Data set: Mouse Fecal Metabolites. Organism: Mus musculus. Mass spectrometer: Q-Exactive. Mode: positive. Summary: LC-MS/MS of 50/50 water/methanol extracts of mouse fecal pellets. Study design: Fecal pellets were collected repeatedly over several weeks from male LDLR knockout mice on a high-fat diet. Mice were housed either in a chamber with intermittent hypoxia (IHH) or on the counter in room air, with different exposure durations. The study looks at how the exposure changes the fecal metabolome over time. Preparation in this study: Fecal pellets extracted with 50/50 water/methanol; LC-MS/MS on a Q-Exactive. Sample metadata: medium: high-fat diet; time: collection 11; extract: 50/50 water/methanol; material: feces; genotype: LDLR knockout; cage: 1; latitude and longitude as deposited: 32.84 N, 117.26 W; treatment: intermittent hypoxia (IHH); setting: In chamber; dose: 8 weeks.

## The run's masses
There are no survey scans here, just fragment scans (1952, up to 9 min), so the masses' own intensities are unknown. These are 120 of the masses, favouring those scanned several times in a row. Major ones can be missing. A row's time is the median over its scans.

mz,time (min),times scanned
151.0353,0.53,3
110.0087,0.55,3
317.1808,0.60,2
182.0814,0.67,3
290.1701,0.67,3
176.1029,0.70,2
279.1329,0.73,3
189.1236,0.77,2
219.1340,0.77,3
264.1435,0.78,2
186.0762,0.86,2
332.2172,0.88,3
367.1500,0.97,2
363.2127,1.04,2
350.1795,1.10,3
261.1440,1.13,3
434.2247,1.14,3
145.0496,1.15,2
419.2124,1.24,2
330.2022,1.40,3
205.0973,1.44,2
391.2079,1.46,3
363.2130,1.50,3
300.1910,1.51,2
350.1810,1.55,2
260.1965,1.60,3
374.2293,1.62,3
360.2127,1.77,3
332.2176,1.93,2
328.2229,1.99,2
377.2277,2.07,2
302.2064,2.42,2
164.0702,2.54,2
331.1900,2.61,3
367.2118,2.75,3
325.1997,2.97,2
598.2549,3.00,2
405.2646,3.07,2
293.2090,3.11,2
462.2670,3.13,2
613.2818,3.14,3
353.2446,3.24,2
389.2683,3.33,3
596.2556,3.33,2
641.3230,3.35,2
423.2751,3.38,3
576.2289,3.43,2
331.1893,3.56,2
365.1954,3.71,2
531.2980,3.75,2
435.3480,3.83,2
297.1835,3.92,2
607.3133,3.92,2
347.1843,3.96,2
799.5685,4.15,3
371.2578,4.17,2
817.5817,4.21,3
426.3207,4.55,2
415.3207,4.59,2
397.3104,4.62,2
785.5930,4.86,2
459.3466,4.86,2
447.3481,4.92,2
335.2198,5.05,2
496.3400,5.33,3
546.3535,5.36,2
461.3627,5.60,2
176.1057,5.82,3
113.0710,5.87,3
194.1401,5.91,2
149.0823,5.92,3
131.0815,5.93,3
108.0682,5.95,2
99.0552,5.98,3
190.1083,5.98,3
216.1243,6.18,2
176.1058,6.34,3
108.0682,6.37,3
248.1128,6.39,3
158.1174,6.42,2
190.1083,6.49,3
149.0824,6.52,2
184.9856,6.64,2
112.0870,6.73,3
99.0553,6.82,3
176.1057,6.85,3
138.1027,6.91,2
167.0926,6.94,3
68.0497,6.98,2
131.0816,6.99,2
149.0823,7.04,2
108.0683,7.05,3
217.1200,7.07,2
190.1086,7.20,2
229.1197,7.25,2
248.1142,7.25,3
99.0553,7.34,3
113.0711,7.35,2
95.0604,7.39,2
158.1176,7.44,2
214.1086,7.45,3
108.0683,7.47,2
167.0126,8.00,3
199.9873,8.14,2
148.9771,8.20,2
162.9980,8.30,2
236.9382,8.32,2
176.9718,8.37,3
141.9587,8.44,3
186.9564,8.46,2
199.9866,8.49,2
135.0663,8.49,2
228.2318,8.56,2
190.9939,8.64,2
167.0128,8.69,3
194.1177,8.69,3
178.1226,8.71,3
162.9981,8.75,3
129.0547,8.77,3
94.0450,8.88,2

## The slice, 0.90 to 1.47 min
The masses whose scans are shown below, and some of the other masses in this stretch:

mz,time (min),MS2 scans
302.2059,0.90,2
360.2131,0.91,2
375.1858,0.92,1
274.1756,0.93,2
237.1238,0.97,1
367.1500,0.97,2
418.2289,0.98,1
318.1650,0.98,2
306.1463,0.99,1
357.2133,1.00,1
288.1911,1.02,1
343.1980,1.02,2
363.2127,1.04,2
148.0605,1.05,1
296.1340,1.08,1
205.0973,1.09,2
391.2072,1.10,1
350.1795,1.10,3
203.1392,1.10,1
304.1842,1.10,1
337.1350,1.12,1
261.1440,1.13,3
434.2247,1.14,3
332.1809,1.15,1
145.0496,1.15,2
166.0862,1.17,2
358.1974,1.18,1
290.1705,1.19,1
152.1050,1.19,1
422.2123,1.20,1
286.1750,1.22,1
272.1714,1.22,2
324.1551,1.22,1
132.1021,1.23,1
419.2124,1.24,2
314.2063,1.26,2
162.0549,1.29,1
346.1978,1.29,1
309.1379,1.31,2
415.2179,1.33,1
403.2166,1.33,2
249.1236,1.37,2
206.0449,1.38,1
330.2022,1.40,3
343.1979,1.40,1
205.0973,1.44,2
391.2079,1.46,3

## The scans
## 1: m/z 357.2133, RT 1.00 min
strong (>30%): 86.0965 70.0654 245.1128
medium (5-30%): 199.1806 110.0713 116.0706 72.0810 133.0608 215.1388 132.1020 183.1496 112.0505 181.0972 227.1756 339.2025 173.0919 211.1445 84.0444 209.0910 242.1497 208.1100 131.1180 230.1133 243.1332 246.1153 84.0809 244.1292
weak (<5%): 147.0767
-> C16H29N4O5+; most likely C16H28N4O5 as [M+H]+. No structure assigned.
Fragment ions: m/z 70.0654 C4H8N+; m/z 72.0810 C4H10N+; m/z 84.0444 C4H6NO+; m/z 84.0809 C5H10N+; m/z 86.0965 C5H12N+; m/z 110.0713 C5H8N3+; m/z 112.0505 C4H6N3O+; m/z 116.0706 C5H10NO2+; m/z 131.1180 C6H15N2O+; m/z 132.1020 C6H14NO2+; m/z 133.0608 C4H9N2O3+; m/z 147.0767 C5H11N2O3+; m/z 173.0919 C7H13N2O3+; m/z 181.0972 C9H13N2O2+; m/z 183.1496 C10H19N2O+; m/z 199.1806 C11H23N2O+; m/z 209.0910 C10H13N2O3+; m/z 211.1445 C11H19N2O2+; m/z 215.1388 C10H19N2O3+; m/z 227.1756 C12H23N2O2+; m/z 230.1133 C9H16N3O4+; m/z 242.1497 C11H20N3O3+; m/z 243.1332 C11H19N2O4+; m/z 244.1292 C10H18N3O4+; m/z 245.1128 C10H17N2O5+; m/z 339.2025 C16H27N4O4+ (loss of H2O)

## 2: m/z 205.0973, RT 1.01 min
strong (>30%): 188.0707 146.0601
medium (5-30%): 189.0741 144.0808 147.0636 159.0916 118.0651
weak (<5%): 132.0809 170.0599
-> Tryptophan, C11H12N2O2, [M+H]+, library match (level 2). SMILES NC(Cc1c[nH]c2ccccc12)C(=O)O Could also be O=C(O)CNCc1c[nH]c2ccccc12. Class: Organoheterocyclic compounds > Indoles and derivatives.
Fragment ions: m/z 118.0651 C8H8N+ (loss of C3H5NO2); m/z 132.0809 C9H10N+ (loss of C2H3NO2); m/z 144.0808 C10H10N+ (loss of CH3NO2); m/z 146.0601 C9H8NO+ (loss of C2H5NO); m/z 159.0916 C10H11N2+ (loss of CH2O2); m/z 170.0599 C11H8NO+ (loss of H2O + NH3); m/z 188.0707 C11H10NO2+ (loss of NH3)

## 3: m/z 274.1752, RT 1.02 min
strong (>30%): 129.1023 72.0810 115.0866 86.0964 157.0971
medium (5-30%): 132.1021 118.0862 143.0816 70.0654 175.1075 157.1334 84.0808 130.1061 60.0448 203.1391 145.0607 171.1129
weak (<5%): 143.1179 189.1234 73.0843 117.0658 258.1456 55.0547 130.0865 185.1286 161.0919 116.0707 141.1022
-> C12H24N3O4+; most likely C12H23N3O4 as [M+H]+. No structure assigned.
Fragment ions: m/z 60.0448 C2H6NO+; m/z 70.0654 C4H8N+; m/z 72.0810 C4H10N+; m/z 84.0808 C5H10N+; m/z 86.0964 C5H12N+; m/z 115.0866 C5H11N2O+; m/z 118.0862 C5H12NO2+; m/z 129.1023 C6H13N2O+; m/z 132.1021 C6H14NO2+; m/z 143.0816 C6H11N2O2+; m/z 143.1179 C7H15N2O+; m/z 145.0607 C5H9N2O3+; m/z 157.0971 C7H13N2O2+; m/z 157.1334 C8H17N2O+; m/z 171.1129 C8H15N2O2+; m/z 175.1075 C7H15N2O3+ (loss of C5H9NO); m/z 189.1234 C8H17N2O3+ (loss of C4H7NO); m/z 203.1391 C9H19N2O3+ (loss of C3H5NO)

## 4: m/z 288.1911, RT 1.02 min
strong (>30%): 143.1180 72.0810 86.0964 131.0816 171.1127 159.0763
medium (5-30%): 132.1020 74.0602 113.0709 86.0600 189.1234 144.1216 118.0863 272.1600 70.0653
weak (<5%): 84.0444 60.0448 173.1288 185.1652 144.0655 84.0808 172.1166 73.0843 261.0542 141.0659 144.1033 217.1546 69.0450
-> C13H26N3O4+; most likely C13H25N3O4 as [M+H]+. No structure assigned.
Fragment ions: m/z 60.0448 C2H6NO+; m/z 70.0653 C4H8N+; m/z 72.0810 C4H10N+; m/z 74.0602 C3H8NO+; m/z 84.0444 C4H6NO+; m/z 86.0600 C4H8NO+; m/z 86.0964 C5H12N+; m/z 113.0709 C5H9N2O+; m/z 118.0863 C5H12NO2+; m/z 131.0816 C5H11N2O2+; m/z 132.1020 C6H14NO2+; m/z 143.1180 C7H15N2O+; m/z 159.0763 C6H11N2O3+; m/z 171.1127 C8H15N2O2+; m/z 173.1288 C8H17N2O2+; m/z 185.1652 C10H21N2O+; m/z 189.1234 C8H17N2O3+ (loss of C5H9NO); m/z 272.1600 C12H22N3O4+ (loss of CH4)
Ranked candidates for C13H25N3O4 [M+H]+: Ala-Val-Val, CC(N)C(=O)NC(C(=O)NC(C(=O)O)C(C)C)C(C)C: 35%; Val-Ala-Val, CC(NC(=O)C(N)C(C)C)C(=O)NC(C(=O)O)C(C)C: 4%; none of these: 61%

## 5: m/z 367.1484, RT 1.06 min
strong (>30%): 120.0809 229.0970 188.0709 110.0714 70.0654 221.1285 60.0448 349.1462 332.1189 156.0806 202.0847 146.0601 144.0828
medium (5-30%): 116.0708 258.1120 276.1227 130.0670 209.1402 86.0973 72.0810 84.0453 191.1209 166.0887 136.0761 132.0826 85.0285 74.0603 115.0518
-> C17H23N2O7+; most likely C17H22N2O7 as [M+H]+. No structure assigned.
Fragment ions: m/z 60.0448 C2H6NO+; m/z 70.0654 C4H8N+; m/z 72.0810 C4H10N+; m/z 74.0603 C3H8NO+; m/z 84.0453 C4H6NO+; m/z 85.0285 C4H5O2+; m/z 86.0973 C5H12N+; m/z 116.0708 C5H10NO2+; m/z 120.0809 C8H10N+; m/z 136.0761 C8H10NO+; m/z 146.0601 C9H8NO+; m/z 156.0806 C11H10N+; m/z 188.0709 C11H10NO2+; m/z 209.1402 C12H19NO2+•; m/z 221.1285 C12H17N2O2+; m/z 229.0970 C13H13N2O2+; m/z 258.1120 C15H16NO3+; m/z 276.1227 C15H18NO4+ (loss of C2H5NO3)
Ranked candidates for C17H22N2O7 [M+H]+: 1-beta-D-Glucopyranosyl-L-tryptophan, NC(Cc1cn(C2OC(CO)C(O)C(O)C2O)c2ccccc12)C(=O)O: 9%; Tryptophan 2-C-mannoside, NC(Cc1c(C2OC(CO)C(O)C(O)C2O)[nH]c2ccccc12)C(=O)O: 6%; none of these: 85%

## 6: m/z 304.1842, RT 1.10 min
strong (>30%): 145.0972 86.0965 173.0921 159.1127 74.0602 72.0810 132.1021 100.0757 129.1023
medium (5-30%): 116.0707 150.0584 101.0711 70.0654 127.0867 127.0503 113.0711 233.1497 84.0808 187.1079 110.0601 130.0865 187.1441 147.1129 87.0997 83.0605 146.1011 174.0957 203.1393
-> C13H26N3O5+; most likely C13H25N3O5 as [M+H]+. No structure assigned. Class: Polypeptides.
Fragment ions: m/z 70.0654 C4H8N+; m/z 72.0810 C4H10N+; m/z 74.0602 C3H8NO+; m/z 83.0605 C4H7N2+; m/z 84.0808 C5H10N+; m/z 86.0965 C5H12N+; m/z 100.0757 C5H10NO+; m/z 101.0711 C4H9N2O+; m/z 110.0601 C6H8NO+; m/z 113.0711 C5H9N2O+; m/z 116.0707 C5H10NO2+; m/z 127.0503 C5H7N2O2+; m/z 127.0867 C6H11N2O+; m/z 129.1023 C6H13N2O+; m/z 130.0865 C6H12NO2+; m/z 132.1021 C6H14NO2+; m/z 145.0972 C6H13N2O2+; m/z 147.1129 C6H15N2O2+; m/z 159.1127 C7H15N2O2+; m/z 173.0921 C7H13N2O3+; m/z 187.1079 C8H15N2O3+; m/z 187.1441 C9H19N2O2+; m/z 203.1393 C9H19N2O3+; m/z 233.1497 C10H21N2O4+ (loss of C3H5NO)
Ranked candidates for C13H25N3O5 [M+H]+: Thr-Ala-Ile, CCC(C)C(NC(=O)C(C)NC(=O)C(N)C(C)O)C(=O)O: 26%; Thr-Ala-Leu, CC(C)CC(NC(=O)C(C)NC(=O)C(N)C(C)O)C(=O)O: 9%; none of these: 65%

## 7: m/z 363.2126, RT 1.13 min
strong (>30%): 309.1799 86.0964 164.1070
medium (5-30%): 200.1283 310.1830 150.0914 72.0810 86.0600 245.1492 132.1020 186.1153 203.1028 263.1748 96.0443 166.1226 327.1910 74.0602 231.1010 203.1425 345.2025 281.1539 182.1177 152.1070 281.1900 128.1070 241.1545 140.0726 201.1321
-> C16H31N2O7+; most likely C16H30N2O7 as [M+H]+. No structure assigned.
Fragment ions: m/z 72.0810 C4H10N+; m/z 74.0602 C3H8NO+; m/z 86.0600 C4H8NO+; m/z 86.0964 C5H12N+; m/z 96.0443 C5H6NO+; m/z 128.1070 C7H14NO+; m/z 132.1020 C6H14NO2+; m/z 150.0914 C9H12NO+; m/z 152.1070 C9H14NO+; m/z 164.1070 C10H14NO+; m/z 166.1226 C10H16NO+; m/z 182.1177 C10H16NO2+; m/z 186.1153 C12H14N2+•; m/z 200.1283 C10H18NO3+; m/z 203.1028 C8H15N2O4+; m/z 203.1425 C14H19O+; m/z 231.1010 C14H15O3+; m/z 241.1545 C12H21N2O3+; m/z 245.1492 C11H21N2O4+; m/z 263.1748 C15H23N2O2+; m/z 309.1799 C16H25N2O4+ (loss of 3 H2O); m/z 327.1910 C16H27N2O5+ (loss of 2 H2O); m/z 345.2025 C16H29N2O6+ (loss of H2O)

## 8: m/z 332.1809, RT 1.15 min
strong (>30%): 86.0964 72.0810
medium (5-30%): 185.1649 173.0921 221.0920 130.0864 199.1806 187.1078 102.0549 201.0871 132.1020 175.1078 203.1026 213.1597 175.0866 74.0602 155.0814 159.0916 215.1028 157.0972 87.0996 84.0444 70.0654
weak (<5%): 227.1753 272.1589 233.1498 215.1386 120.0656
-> C14H26N3O6+; most likely C14H25N3O6 as [M+H]+. No structure assigned.
Fragment ions: m/z 70.0654 C4H8N+; m/z 72.0810 C4H10N+; m/z 74.0602 C3H8NO+; m/z 84.0444 C4H6NO+; m/z 86.0964 C5H12N+; m/z 102.0549 C4H8NO2+; m/z 130.0864 C6H12NO2+; m/z 132.1020 C6H14NO2+; m/z 155.0814 C7H11N2O2+; m/z 157.0972 C7H13N2O2+; m/z 159.0916 C10H11N2+; m/z 173.0921 C7H13N2O3+; m/z 175.0866 C10H11N2O+; m/z 175.1078 C7H15N2O3+; m/z 185.1649 C10H21N2O+; m/z 187.1078 C8H15N2O3+; m/z 199.1806 C11H23N2O+; m/z 201.0871 C8H13N2O4+; m/z 203.1026 C8H15N2O4+; m/z 213.1597 C11H21N2O2+; m/z 215.1028 C9H15N2O4+; m/z 221.0920 C11H13N2O3+; m/z 227.1753 C12H23N2O2+; m/z 233.1498 C10H21N2O4+ (loss of C4H5NO2); m/z 272.1589 C12H22N3O4+ (loss of C2H4O2)

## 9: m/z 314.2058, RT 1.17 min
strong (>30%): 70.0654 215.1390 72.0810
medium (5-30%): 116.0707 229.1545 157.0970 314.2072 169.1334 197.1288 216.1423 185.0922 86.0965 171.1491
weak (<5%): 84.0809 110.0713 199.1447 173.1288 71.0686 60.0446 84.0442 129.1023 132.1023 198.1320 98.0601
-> C15H28N3O4+; most likely C15H27N3O4 as [M+H]+. No structure assigned.
Fragment ions: m/z 70.0654 C4H8N+; m/z 72.0810 C4H10N+; m/z 84.0809 C5H10N+; m/z 86.0965 C5H12N+; m/z 116.0707 C5H10NO2+; m/z 157.0970 C7H13N2O2+; m/z 169.1334 C9H17N2O+; m/z 171.1491 C9H19N2O+; m/z 185.0922 C8H13N2O3+; m/z 197.1288 C10H17N2O2+; m/z 215.1390 C10H19N2O3+ (loss of C5H9NO); m/z 229.1545 C11H21N2O3+ (loss of C4H7NO); m/z 314.2072 precursor

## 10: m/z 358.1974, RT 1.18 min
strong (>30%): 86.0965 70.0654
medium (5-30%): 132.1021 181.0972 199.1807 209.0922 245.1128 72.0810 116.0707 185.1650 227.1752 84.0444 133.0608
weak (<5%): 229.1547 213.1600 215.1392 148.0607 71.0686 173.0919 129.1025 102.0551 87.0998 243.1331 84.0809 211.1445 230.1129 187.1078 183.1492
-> C16H28N3O6+; most likely C16H27N3O6 as [M+H]+. No structure assigned. Class: Carboxylic acids and derivatives.
Fragment ions: m/z 70.0654 C4H8N+; m/z 72.0810 C4H10N+; m/z 84.0444 C4H6NO+; m/z 86.0965 C5H12N+; m/z 116.0707 C5H10NO2+; m/z 132.1021 C6H14NO2+; m/z 133.0608 C4H9N2O3+; m/z 181.0972 C9H13N2O2+; m/z 185.1650 C10H21N2O+; m/z 199.1807 C11H23N2O+; m/z 209.0922 C10H13N2O3+; m/z 213.1600 C11H21N2O2+; m/z 215.1392 C10H19N2O3+; m/z 227.1752 C12H23N2O2+; m/z 229.1547 C11H21N2O3+; m/z 245.1128 C10H17N2O5+
Ranked candidates for C16H27N3O6 [M+H]+: Pro-Glu-Ile, CCC(C)C(NC(=O)C(CCC(=O)O)NC(=O)C1CCCN1)C(=O)O: 12%; Glu-Ile-Pro, CCC(C)C(NC(=O)C(N)CCC(=O)O)C(=O)N1CCCC1C(=O)O: 3%; none of these: 85%

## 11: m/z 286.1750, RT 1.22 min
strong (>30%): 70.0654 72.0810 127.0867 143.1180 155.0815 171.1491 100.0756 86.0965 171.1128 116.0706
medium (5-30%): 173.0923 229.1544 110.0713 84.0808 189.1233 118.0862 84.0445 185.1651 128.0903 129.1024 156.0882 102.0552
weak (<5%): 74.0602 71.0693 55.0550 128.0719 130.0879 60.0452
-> C13H24N3O4+; most likely C13H23N3O4 as [M+H]+. No structure assigned. Class: Carboxylic acids and derivatives.
Fragment ions: m/z 55.0550 C4H7+; m/z 70.0654 C4H8N+; m/z 72.0810 C4H10N+; m/z 74.0602 C3H8NO+; m/z 84.0445 C4H6NO+; m/z 84.0808 C5H10N+; m/z 86.0965 C5H12N+; m/z 100.0756 C5H10NO+; m/z 102.0552 C4H8NO2+; m/z 110.0713 C5H8N3+; m/z 116.0706 C5H10NO2+; m/z 118.0862 C5H12NO2+; m/z 127.0867 C6H11N2O+; m/z 129.1024 C6H13N2O+; m/z 143.1180 C7H15N2O+; m/z 155.0815 C7H11N2O2+; m/z 171.1128 C8H15N2O2+; m/z 171.1491 C9H19N2O+; m/z 173.0923 C7H13N2O3+; m/z 185.1651 C10H21N2O+; m/z 189.1233 C8H17N2O3+ (loss of C5H7NO); m/z 229.1544 C11H21N2O3+ (loss of C2H3NO)

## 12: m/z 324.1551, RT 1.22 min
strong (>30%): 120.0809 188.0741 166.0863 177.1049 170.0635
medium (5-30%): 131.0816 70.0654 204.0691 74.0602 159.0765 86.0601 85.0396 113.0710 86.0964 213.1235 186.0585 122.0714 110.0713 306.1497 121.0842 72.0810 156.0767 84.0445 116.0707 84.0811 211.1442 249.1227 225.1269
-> Ion formula C15H22N3O5+; adduct and structure open. May be an in-source fragment.
Fragment ions: m/z 70.0654 C4H8N+; m/z 72.0810 C4H10N+; m/z 74.0602 C3H8NO+; m/z 84.0445 C4H6NO+; m/z 84.0811 C5H10N+; m/z 85.0396 C3H5N2O+; m/z 86.0601 C4H8NO+; m/z 86.0964 C5H12N+; m/z 110.0713 C5H8N3+; m/z 113.0710 C5H9N2O+; m/z 116.0707 C5H10NO2+; m/z 120.0809 C8H10N+; m/z 122.0714 C6H8N3+; m/z 131.0816 C5H11N2O2+; m/z 156.0767 C6H10N3O2+; m/z 159.0765 C6H11N2O3+; m/z 166.0863 C9H12NO2+; m/z 204.0691 C14H8N2+•; m/z 211.1442 C11H19N2O2+; m/z 213.1235 C10H17N2O3+; m/z 249.1227 C13H17N2O3+ (loss of C2H5NO2)

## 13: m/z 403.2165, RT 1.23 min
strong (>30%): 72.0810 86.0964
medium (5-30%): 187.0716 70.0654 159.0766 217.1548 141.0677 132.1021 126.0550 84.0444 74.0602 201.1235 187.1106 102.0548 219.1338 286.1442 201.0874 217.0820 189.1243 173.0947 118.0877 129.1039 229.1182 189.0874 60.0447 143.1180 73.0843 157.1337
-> C17H31N4O7+; most likely C17H30N4O7 as [M+H]+. No structure assigned. Class: Polypeptides.
Fragment ions: m/z 60.0447 C2H6NO+; m/z 70.0654 C4H8N+; m/z 72.0810 C4H10N+; m/z 74.0602 C3H8NO+; m/z 84.0444 C4H6NO+; m/z 86.0964 C5H12N+; m/z 102.0548 C4H8NO2+; m/z 126.0550 C6H8NO2+; m/z 132.1021 C6H14NO2+; m/z 143.1180 C7H15N2O+; m/z 157.1337 C8H17N2O+; m/z 159.0766 C6H11N2O3+; m/z 187.0716 C7H11N2O4+; m/z 189.0874 C7H13N2O4+; m/z 189.1243 C8H17N2O3+; m/z 201.0874 C8H13N2O4+; m/z 201.1235 C9H17N2O3+; m/z 217.0820 C8H13N2O5+; m/z 217.1548 C10H21N2O3+; m/z 219.1338 C9H19N2O4+; m/z 229.1182 C10H17N2O4+

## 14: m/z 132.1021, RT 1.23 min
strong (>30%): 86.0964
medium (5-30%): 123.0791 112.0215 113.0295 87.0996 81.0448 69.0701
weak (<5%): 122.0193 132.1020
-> Ion formula C6H14NO2+; adduct and structure open. Class: Carboxylic acids and derivatives. May be an in-source fragment.
Fragment ions: m/z 69.0701 C5H9+ (loss of CH5NO2); m/z 86.0964 C5H12N+ (loss of CH2O2); m/z 132.1020 precursor

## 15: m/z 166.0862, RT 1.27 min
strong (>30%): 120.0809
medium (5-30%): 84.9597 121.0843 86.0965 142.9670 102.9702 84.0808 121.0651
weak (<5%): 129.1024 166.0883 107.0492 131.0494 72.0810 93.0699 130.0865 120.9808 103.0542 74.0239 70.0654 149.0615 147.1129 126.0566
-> Ion formula C9H12NO2+; adduct and structure open.
Fragment ions: m/z 84.0808 C5H10N+ (loss of C4H2O2); m/z 120.0809 C8H10N+ (loss of CH2O2); m/z 121.0651 C8H9O+ (loss of CH3NO)

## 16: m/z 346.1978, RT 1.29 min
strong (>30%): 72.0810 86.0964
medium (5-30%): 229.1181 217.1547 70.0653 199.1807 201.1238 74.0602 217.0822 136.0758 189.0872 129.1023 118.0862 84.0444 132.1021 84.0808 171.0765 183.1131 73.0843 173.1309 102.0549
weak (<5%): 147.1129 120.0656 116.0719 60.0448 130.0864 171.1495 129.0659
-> C15H28N3O6+; most likely C15H27N3O6 as [M+H]+. No structure assigned.
Fragment ions: m/z 60.0448 C2H6NO+; m/z 70.0653 C4H8N+; m/z 72.0810 C4H10N+; m/z 74.0602 C3H8NO+; m/z 84.0444 C4H6NO+; m/z 84.0808 C5H10N+; m/z 86.0964 C5H12N+; m/z 102.0549 C4H8NO2+; m/z 118.0862 C5H12NO2+; m/z 120.0656 C4H10NO3+; m/z 129.1023 C6H13N2O+; m/z 130.0864 C6H12NO2+; m/z 132.1021 C6H14NO2+; m/z 136.0758 C8H10NO+; m/z 147.1129 C6H15N2O2+; m/z 171.0765 C7H11N2O3+; m/z 171.1495 C9H19N2O+; m/z 183.1131 C9H15N2O2+; m/z 189.0872 C7H13N2O4+; m/z 199.1807 C11H23N2O+; m/z 201.1238 C9H17N2O3+; m/z 217.0822 C8H13N2O5+; m/z 217.1547 C10H21N2O3+; m/z 229.1181 C10H17N2O4+

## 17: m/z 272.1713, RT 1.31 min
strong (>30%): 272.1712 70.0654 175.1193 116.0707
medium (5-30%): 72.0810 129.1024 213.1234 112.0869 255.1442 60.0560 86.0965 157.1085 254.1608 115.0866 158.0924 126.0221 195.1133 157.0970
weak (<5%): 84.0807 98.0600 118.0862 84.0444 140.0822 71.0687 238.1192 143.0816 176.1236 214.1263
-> Ion formula C11H22N5O3+; adduct and structure open. Class: Carboxylic acids and derivatives.
Fragment ions: m/z 70.0654 C4H8N+; m/z 72.0810 C4H10N+; m/z 84.0444 C4H6NO+; m/z 84.0807 C5H10N+; m/z 86.0965 C5H12N+; m/z 98.0600 C5H8NO+; m/z 112.0869 C5H10N3+; m/z 115.0866 C5H11N2O+; m/z 116.0707 C5H10NO2+; m/z 118.0862 C5H12NO2+; m/z 129.1024 C6H13N2O+; m/z 140.0822 C6H10N3O+; m/z 157.0970 C7H13N2O2+; m/z 157.1085 C6H13N4O+; m/z 158.0924 C6H12N3O2+; m/z 175.1193 C6H15N4O2+ (loss of C5H7NO); m/z 195.1133 C10H15N2O2+ (loss of CH7N3O); m/z 213.1234 C10H17N2O3+ (loss of CH5N3); m/z 254.1608 C11H20N5O2+ (loss of H2O); m/z 255.1442 C11H19N4O3+ (loss of NH3); m/z 272.1712 precursor

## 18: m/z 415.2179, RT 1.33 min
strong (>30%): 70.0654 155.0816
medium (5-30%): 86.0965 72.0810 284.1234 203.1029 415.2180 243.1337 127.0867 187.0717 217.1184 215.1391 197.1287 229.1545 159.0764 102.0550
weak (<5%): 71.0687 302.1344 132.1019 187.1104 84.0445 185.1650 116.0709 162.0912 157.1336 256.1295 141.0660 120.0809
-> C18H31N4O7+; most likely C18H30N4O7 as [M+H]+. No structure assigned. Class: Polypeptides.
Fragment ions: m/z 70.0654 C4H8N+; m/z 72.0810 C4H10N+; m/z 84.0445 C4H6NO+; m/z 86.0965 C5H12N+; m/z 102.0550 C4H8NO2+; m/z 127.0867 C6H11N2O+; m/z 132.1019 C6H14NO2+; m/z 155.0816 C7H11N2O2+; m/z 159.0764 C6H11N2O3+; m/z 187.0717 C7H11N2O4+; m/z 197.1287 C10H17N2O2+; m/z 203.1029 C8H15N2O4+; m/z 215.1391 C10H19N2O3+; m/z 217.1184 C9H17N2O4+; m/z 229.1545 C11H21N2O3+; m/z 243.1337 C11H19N2O4+; m/z 284.1234 C12H18N3O5+; m/z 302.1344 C12H20N3O6+; m/z 415.2180 precursor
Ranked candidates for C18H30N4O7 [M+H]+: CCC(C)C(NC(=O)C(CCC(=O)O)NC(=O)CNC(=O)C1CCCN1)C(=O)O (in silico): 10%; CC(C)CC(NC(=O)C(CCC(=O)O)NC(=O)CNC(=O)C1CCCN1)C(=O)O (in silico): 9%; none of these: 81%

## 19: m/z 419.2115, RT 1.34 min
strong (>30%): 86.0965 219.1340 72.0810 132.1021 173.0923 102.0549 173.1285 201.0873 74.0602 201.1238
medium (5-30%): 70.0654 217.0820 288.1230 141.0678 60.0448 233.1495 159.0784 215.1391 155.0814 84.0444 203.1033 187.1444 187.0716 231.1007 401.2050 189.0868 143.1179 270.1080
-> C17H31N4O8+; most likely C17H30N4O8 as [M+H]+. No structure assigned. Class: Polypeptides.
Fragment ions: m/z 60.0448 C2H6NO+; m/z 70.0654 C4H8N+; m/z 72.0810 C4H10N+; m/z 74.0602 C3H8NO+; m/z 84.0444 C4H6NO+; m/z 86.0965 C5H12N+; m/z 102.0549 C4H8NO2+; m/z 132.1021 C6H14NO2+; m/z 143.1179 C7H15N2O+; m/z 155.0814 C7H11N2O2+; m/z 159.0784 C9H9N3+•; m/z 173.0923 C7H13N2O3+; m/z 173.1285 C8H17N2O2+; m/z 187.0716 C7H11N2O4+; m/z 187.1444 C9H19N2O2+; m/z 189.0868 C7H13N2O4+; m/z 201.0873 C8H13N2O4+; m/z 201.1238 C9H17N2O3+; m/z 203.1033 C8H15N2O4+; m/z 215.1391 C10H19N2O3+; m/z 217.0820 C8H13N2O5+; m/z 219.1340 C9H19N2O4+; m/z 231.1007 C14H15O3+; m/z 233.1495 C10H21N2O4+; m/z 270.1080 C11H16N3O5+; m/z 288.1230 C16H18NO4+; m/z 401.2050 C17H29N4O7+ (loss of H2O)

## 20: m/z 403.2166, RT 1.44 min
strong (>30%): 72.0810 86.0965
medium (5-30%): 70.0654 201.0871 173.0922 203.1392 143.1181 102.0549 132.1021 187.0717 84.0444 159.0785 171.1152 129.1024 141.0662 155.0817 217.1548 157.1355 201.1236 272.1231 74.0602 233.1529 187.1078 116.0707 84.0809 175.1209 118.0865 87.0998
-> C17H31N4O7+; most likely C17H30N4O7 as [M+H]+. No structure assigned. Class: Polypeptides.
Fragment ions: m/z 70.0654 C4H8N+; m/z 72.0810 C4H10N+; m/z 74.0602 C3H8NO+; m/z 84.0444 C4H6NO+; m/z 84.0809 C5H10N+; m/z 86.0965 C5H12N+; m/z 102.0549 C4H8NO2+; m/z 116.0707 C5H10NO2+; m/z 118.0865 C5H12NO2+; m/z 129.1024 C6H13N2O+; m/z 132.1021 C6H14NO2+; m/z 141.0662 C6H9N2O2+; m/z 143.1181 C7H15N2O+; m/z 155.0817 C7H11N2O2+; m/z 159.0785 C9H9N3+•; m/z 173.0922 C7H13N2O3+; m/z 187.0717 C7H11N2O4+; m/z 187.1078 C8H15N2O3+; m/z 201.0871 C8H13N2O4+; m/z 201.1236 C9H17N2O3+; m/z 203.1392 C9H19N2O3+; m/z 217.1548 C10H21N2O3+; m/z 233.1529 C15H21O2+; m/z 272.1231 C11H18N3O5+

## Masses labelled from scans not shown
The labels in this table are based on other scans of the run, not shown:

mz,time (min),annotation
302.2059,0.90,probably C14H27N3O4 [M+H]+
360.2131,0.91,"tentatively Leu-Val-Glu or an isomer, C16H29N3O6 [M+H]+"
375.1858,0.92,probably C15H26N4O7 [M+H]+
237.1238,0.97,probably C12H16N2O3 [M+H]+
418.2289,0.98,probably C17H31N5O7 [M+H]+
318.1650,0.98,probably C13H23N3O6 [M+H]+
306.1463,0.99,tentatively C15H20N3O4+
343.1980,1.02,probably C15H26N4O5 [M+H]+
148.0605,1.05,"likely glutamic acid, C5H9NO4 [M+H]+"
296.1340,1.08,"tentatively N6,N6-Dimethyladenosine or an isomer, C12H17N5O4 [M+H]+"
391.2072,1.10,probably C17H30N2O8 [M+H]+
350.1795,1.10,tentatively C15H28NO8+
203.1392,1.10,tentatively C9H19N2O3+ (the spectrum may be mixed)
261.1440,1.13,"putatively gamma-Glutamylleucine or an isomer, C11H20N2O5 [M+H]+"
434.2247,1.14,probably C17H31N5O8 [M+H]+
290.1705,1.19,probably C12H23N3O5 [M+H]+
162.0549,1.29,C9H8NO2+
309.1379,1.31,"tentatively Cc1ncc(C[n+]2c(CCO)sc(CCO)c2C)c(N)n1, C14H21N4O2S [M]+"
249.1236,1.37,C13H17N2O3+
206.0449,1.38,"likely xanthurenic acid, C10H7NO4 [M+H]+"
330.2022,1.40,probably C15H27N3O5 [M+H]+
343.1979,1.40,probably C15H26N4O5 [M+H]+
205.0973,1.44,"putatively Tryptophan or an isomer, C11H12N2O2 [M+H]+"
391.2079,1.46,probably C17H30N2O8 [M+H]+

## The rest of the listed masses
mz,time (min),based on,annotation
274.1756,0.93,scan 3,probably C12H23N3O4 [M+H]+
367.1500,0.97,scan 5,probably C17H22N2O7 [M+H]+
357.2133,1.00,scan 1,probably C16H28N4O5 [M+H]+
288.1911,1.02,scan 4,probably C13H25N3O4 [M+H]+
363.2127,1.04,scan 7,probably C16H30N2O7 [M+H]+
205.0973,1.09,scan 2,"putatively Tryptophan or an isomer, C11H12N2O2 [M+H]+"
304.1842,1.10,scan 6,probably C13H25N3O5 [M+H]+
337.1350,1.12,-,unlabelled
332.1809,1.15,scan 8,probably C14H25N3O6 [M+H]+
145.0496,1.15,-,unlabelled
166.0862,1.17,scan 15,C9H12NO2+
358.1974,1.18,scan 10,probably C16H27N3O6 [M+H]+
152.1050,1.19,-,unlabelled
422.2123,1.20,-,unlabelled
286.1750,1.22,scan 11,probably C13H23N3O4 [M+H]+
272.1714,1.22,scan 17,C11H22N5O3+
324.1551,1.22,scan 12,C15H22N3O5+
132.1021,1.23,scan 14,C6H14NO2+
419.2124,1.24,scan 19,probably C17H30N4O8 [M+H]+
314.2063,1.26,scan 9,probably C15H27N3O4 [M+H]+
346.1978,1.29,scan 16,probably C15H27N3O6 [M+H]+
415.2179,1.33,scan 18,probably C18H30N4O7 [M+H]+
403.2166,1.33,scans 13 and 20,probably C17H30N4O7 [M+H]+